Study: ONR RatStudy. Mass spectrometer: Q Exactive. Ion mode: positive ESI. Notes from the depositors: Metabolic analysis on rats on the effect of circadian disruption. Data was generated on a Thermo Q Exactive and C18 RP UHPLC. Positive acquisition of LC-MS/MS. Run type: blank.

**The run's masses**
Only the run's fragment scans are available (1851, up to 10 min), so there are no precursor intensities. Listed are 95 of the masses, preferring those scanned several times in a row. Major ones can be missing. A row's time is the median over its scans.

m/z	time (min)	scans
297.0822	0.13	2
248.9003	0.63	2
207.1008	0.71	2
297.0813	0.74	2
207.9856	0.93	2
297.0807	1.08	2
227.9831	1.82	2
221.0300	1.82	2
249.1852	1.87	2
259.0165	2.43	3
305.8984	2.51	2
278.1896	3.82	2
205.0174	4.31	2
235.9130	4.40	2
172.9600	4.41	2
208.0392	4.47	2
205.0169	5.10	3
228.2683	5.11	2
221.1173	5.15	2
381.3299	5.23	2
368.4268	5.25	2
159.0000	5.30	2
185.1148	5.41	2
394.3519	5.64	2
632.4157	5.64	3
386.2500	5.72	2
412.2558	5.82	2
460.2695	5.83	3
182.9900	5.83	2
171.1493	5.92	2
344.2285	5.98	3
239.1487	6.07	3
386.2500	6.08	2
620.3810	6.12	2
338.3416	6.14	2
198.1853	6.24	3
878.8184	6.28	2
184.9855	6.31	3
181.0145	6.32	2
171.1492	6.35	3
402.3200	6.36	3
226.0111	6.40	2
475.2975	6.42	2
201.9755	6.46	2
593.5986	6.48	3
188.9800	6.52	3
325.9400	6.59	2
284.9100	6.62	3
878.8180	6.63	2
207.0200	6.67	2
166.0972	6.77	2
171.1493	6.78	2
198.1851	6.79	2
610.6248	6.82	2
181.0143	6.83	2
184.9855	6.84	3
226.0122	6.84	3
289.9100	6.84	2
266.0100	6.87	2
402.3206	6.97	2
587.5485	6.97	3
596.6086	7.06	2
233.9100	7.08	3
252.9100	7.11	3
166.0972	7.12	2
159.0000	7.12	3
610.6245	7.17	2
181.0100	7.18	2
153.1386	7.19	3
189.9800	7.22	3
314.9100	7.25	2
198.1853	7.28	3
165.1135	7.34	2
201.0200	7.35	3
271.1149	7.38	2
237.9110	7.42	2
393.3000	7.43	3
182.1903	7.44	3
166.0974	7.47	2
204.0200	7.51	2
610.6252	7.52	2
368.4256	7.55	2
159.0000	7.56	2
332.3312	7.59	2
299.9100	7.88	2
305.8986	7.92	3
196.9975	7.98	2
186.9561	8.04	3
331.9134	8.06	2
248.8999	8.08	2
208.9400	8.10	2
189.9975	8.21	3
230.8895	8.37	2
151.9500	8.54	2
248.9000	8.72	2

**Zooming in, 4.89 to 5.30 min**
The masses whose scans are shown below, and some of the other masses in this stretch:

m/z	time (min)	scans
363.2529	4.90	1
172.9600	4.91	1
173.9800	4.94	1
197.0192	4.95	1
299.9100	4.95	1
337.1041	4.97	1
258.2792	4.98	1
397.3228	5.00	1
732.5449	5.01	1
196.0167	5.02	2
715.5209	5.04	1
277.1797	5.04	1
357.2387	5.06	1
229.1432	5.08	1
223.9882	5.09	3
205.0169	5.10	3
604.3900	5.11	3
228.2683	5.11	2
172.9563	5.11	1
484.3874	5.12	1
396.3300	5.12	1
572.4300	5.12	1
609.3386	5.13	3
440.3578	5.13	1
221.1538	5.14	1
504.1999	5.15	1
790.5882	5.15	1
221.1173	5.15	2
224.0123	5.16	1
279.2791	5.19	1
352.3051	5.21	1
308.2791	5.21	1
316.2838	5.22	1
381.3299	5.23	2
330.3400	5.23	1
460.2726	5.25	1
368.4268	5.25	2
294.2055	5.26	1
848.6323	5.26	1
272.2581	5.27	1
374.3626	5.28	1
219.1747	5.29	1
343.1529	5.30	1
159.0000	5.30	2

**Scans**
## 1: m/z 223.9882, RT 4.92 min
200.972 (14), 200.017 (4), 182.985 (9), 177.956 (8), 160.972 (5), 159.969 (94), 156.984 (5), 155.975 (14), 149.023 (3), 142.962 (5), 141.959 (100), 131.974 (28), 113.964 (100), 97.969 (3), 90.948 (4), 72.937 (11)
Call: Likely inorganic or metal-containing ion. Confidence 0.80.

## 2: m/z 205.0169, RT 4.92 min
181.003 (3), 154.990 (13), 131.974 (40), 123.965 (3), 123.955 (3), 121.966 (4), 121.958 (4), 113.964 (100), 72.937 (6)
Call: Likely inorganic or metal-containing ion. Confidence 0.80.

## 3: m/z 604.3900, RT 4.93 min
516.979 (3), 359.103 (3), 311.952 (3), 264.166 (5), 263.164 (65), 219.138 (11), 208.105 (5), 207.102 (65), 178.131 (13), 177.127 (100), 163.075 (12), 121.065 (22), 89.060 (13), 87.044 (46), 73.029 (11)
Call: Assigned product ions: 263.164 C16H23O3+, 177.127 C12H17O+. Likely Cc1cc(CCC(=O)OCCOCCOCCOC(=O)CCc2cc(C)c(O)c(C(C)(C)C)c2)cc(C(C)(C)C)c1O (C34H50O8, [M+NH4]+). Confidence 0.85. Class: Benzene and substituted derivatives.
Possible structures for C34H50O8 [M+NH4]+ (probability): Cc1cc(CCC(=O)OCCOCCOCCOC(=O)CCc2cc(C)c(O)c(C(C)(C)C)c2)cc(C(C)(C)C)c1O 0.85; not listed 0.15

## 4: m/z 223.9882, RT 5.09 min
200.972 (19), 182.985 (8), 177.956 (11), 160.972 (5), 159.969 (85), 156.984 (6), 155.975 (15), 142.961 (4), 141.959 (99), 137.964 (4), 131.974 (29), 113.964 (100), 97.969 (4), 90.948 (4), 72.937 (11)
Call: Likely inorganic or metal-containing ion. Confidence 0.80.

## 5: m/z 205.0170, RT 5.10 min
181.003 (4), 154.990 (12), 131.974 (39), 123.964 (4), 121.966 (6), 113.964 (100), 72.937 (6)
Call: Likely inorganic or metal-containing ion. Confidence 0.80.

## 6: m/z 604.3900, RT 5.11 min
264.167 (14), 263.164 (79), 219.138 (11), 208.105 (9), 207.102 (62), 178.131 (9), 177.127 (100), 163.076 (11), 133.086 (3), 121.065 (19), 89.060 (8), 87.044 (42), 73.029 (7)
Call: Fragments: 263.164 C16H23O3+, 207.102 C12H15O3+, 177.127 C12H17O+, 87.044 C4H7O2+. Likely Cc1cc(CCC(=O)OCCOCCOCCOC(=O)CCc2cc(C)c(O)c(C(C)(C)C)c2)cc(C(C)(C)C)c1O (C34H50O8, [M+NH4]+). Confidence 0.85. Class: Benzene and substituted derivatives.
Possible structures for C34H50O8 [M+NH4]+ (probability): Cc1cc(CCC(=O)OCCOCCOCCOC(=O)CCc2cc(C)c(O)c(C(C)(C)C)c2)cc(C(C)(C)C)c1O 0.85; not listed 0.15

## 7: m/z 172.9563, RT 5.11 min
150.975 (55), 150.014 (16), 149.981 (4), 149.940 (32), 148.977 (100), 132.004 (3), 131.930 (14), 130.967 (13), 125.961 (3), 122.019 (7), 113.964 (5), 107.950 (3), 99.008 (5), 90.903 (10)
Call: Likely inorganic or metal-containing ion. Confidence 0.80.

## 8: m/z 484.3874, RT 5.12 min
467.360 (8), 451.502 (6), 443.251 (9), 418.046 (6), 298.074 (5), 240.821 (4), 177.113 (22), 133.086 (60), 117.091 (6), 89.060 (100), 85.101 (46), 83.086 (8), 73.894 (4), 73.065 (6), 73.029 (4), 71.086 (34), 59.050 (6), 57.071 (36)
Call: Fragments: 133.086 C6H13O3+, 89.060 C4H9O2+. Tentatively CCCCCCCCCCOCCOCCOCCOCCOCCOCCOCCO or a related isomer (C24H50O8, [M+NH4]+). Confidence 0.66. Class: Organooxygen compounds.

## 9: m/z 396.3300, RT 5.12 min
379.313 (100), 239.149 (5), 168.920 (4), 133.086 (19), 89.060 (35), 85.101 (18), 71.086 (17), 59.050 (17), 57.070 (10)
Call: Peaks explained: 133.086 C6H13O3+, 89.060 C4H9O2+, 85.101 C6H13+, 71.086 C5H11+, 59.050 C3H7O+, 57.070 C4H9+. Likely formula C20H42O6 ([M+NH4]+, ion C20H46NO6+). Confidence 0.92.
Possible structures for C20H42O6 [M+NH4]+ (probability): 2-[2-[2-[2-(2-decoxyethoxy)ethoxy]ethoxy]ethoxy]ethanol, CCCCCCCCCCOCCOCCOCCOCCOCCO 0.52; CCCCC(C)CCCCOCCOCCOCCOCCOCCO 0.06; CCCCCCC(C)CCOCCOCCOCCOCCOCCO 0.05; CC(C)CCCCCCCOCCOCCOCCOCCOCCO 0.04; CCCCCC(C)CCCOCCOCCOCCOCCOCCO 0.04; not listed 0.29

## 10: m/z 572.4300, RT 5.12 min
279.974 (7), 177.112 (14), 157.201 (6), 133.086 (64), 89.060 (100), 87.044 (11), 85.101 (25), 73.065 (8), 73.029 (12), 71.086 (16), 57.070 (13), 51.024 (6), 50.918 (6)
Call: Ranked ion formulas (unconfirmed): C28H63NO8P+ 0.63. If C28H63NO8P+: peaks explained: 87.044 C4H7O2+, 85.101 C6H13+, 73.065 C4H9O+, 73.029 C3H5O2+, 71.086 C5H11+, 57.070 C4H9+. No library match.

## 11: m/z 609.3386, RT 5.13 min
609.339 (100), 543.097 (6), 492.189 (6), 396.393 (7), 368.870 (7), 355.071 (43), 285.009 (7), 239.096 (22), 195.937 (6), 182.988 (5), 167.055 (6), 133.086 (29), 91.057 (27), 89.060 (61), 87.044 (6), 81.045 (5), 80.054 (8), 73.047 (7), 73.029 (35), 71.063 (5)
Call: Composition C34H50NaO8+; not identified further. Another ion of the same compound would help confirm this.

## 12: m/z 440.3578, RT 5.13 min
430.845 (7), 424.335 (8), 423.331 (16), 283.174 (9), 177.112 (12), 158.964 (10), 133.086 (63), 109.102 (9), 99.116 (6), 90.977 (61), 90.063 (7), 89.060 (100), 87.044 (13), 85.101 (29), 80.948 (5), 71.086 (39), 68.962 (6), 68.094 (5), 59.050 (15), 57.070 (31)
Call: Neutral losses: NH3 to 423.331. Assigned product ions: 133.086 C6H13O3+, 89.060 C4H9O2+. Tentatively CCCCCCCCCCOCCOCCOCCOCCOCCOCCO or a related isomer (C22H46O7, [M+NH4]+). Confidence 0.60.

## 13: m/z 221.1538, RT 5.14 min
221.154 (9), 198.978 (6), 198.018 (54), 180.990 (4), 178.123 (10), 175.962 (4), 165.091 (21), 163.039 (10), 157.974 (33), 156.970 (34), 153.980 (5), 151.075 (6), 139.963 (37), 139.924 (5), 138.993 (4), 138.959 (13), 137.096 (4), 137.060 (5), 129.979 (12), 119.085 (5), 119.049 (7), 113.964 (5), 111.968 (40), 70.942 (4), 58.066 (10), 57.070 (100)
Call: Neutral losses: C4H8 to 165.091. Fragments: 165.091 C10H13O2+, 151.075 C9H11O2+, 119.049 C8H7O+, 57.070 C4H9+. Likely formula C14H20O2 ([M+H]+, ion C14H21O2+). Much of the strong signal is not assigned to this ion.

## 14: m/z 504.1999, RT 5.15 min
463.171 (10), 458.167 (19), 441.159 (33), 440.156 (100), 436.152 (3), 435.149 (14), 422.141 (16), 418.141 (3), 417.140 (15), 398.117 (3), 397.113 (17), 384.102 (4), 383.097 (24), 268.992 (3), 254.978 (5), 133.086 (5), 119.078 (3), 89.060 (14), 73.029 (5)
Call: By mass alone: 89.060 C4H9O2+, 73.029 C3H5O2+. No confident formula. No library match.

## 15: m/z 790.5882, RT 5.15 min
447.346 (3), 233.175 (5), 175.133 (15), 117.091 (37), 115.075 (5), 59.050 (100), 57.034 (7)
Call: Assigned product ions: 175.133 C9H19O3+, 117.091 C6H13O2+, 59.050 C3H7O+. Likely CC(O)COC(C)COC(C)COC(C)COC(C)COC(C)COC(C)COC(C)COC(C)COC(C)COC(C)COC(C)COC(C)CO (C39H80O14, [M+NH4]+). Confidence 0.77.
Possible structures for C39H80O14 [M+NH4]+ (probability): CC(O)COC(C)COC(C)COC(C)COC(C)COC(C)COC(C)COC(C)COC(C)COC(C)COC(C)COC(C)COC(C)CO 0.77; not listed 0.23

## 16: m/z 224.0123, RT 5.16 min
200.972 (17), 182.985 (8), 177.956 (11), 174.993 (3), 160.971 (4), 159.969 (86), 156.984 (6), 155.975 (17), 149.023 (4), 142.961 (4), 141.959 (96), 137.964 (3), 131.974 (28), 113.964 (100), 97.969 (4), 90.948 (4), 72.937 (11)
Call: Likely inorganic or metal-containing ion. Confidence 0.80.

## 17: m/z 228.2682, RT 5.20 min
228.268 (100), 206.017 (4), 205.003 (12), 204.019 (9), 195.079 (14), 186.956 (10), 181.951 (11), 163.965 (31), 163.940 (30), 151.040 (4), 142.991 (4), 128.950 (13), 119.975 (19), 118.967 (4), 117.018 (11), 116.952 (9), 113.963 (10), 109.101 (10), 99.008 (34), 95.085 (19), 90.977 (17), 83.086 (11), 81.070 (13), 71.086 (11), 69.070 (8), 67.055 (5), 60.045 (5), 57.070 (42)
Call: Fragments: 83.086 C6H11+, 71.086 C5H11+, 69.070 C5H9+, 57.070 C4H9+. Best ion formula, uncertain: C15H34N+.

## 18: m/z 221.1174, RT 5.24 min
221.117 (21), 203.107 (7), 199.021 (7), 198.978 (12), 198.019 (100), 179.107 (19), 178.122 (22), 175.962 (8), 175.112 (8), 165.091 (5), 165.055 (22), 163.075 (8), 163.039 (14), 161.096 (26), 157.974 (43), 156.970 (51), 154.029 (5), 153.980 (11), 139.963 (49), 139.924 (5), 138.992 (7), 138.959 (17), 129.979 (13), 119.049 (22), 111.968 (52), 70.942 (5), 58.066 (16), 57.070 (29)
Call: Neutral losses: C2H2O to 179.107, C4H8 to 165.055, C2H4O2 to 161.096. Fragments: 165.055 C9H9O3+, 161.096 C11H13O+, 57.070 C4H9+. Likely formula C13H16O3 ([M+H]+, ion C13H17O3+). Much of the strong signal is not assigned to this ion.

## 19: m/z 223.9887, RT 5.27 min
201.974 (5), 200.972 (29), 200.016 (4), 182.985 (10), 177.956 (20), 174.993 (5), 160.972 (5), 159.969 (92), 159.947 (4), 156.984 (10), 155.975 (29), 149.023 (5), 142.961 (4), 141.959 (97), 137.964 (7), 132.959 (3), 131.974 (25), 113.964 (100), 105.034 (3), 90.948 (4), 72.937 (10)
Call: Likely inorganic or metal-containing ion. Confidence 0.80.

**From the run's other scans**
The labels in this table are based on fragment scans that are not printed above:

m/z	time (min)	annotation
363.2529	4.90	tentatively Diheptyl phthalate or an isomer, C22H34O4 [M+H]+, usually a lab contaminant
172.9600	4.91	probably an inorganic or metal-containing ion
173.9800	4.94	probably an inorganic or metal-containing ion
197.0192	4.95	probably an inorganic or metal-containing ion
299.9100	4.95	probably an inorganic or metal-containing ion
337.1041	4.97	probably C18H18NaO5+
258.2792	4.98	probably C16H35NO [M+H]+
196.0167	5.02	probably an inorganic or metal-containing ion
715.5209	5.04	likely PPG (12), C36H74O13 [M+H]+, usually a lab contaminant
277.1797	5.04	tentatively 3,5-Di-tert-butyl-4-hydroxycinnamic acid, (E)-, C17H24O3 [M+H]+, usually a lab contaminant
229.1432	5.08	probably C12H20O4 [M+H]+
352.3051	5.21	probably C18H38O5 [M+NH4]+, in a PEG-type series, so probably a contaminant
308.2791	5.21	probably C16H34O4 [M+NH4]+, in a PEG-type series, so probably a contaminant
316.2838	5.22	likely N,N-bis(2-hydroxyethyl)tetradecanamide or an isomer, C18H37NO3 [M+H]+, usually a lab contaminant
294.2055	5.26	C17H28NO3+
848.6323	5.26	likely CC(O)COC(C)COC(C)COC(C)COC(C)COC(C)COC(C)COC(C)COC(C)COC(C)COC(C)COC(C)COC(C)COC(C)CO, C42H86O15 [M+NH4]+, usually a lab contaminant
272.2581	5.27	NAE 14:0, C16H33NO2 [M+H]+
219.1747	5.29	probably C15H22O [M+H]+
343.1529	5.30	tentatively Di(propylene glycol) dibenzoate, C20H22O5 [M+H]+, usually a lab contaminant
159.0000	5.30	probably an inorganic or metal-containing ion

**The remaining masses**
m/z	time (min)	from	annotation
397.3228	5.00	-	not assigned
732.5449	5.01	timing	probably [M+NH4]+ of the molecule that gives 715.5209 (likely PPG (12)), usually a lab contaminant
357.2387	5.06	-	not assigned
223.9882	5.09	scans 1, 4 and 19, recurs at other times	probably an inorganic or metal-containing ion (perhaps background, or a peak's tail)
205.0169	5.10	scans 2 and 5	probably an inorganic or metal-containing ion
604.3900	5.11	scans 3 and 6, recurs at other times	likely Cc1cc(CCC(=O)OCCOCCOCCOC(=O)CCc2cc(C)c(O)c(C(C)(C)C)c2)cc(C(C)(C)C)c1O, C34H50O8 [M+NH4]+, usually a lab contaminant (perhaps background, or a peak's tail)
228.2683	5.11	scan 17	tentatively C15H34N+
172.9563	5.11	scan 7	probably an inorganic or metal-containing ion
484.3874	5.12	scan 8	tentatively CCCCCCCCCCOCCOCCOCCOCCOCCOCCOCCO or an isomer, C24H50O8 [M+NH4]+, usually a lab contaminant
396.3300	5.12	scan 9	probably C20H42O6 [M+NH4]+, in a PEG-type series, so probably a contaminant
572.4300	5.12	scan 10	not assigned
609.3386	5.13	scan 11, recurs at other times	probably C34H50NaO8+ (perhaps background, or a peak's tail)
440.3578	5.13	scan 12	tentatively CCCCCCCCCCOCCOCCOCCOCCOCCOCCO or an isomer, C22H46O7 [M+NH4]+, usually a lab contaminant
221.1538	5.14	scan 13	probably C14H20O2 [M+H]+ (the spectrum may be mixed)
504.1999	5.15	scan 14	not assigned
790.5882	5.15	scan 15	likely CC(O)COC(C)COC(C)COC(C)COC(C)COC(C)COC(C)COC(C)COC(C)COC(C)COC(C)COC(C)COC(C)CO, C39H80O14 [M+NH4]+, usually a lab contaminant
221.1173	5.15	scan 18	probably C13H16O3 [M+H]+ (the spectrum may be mixed)
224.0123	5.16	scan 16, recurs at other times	probably an inorganic or metal-containing ion (perhaps background, or a peak's tail)
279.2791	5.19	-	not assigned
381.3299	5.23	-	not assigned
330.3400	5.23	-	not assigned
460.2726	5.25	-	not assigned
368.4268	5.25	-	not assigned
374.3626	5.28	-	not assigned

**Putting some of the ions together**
- At 5.04 min, 2 masses probably come from one molecule, likely PPG (12) (C36H74O13), usually a lab contaminant: 715.5209 [M+H]+ and 732.5449 [M+NH4]+.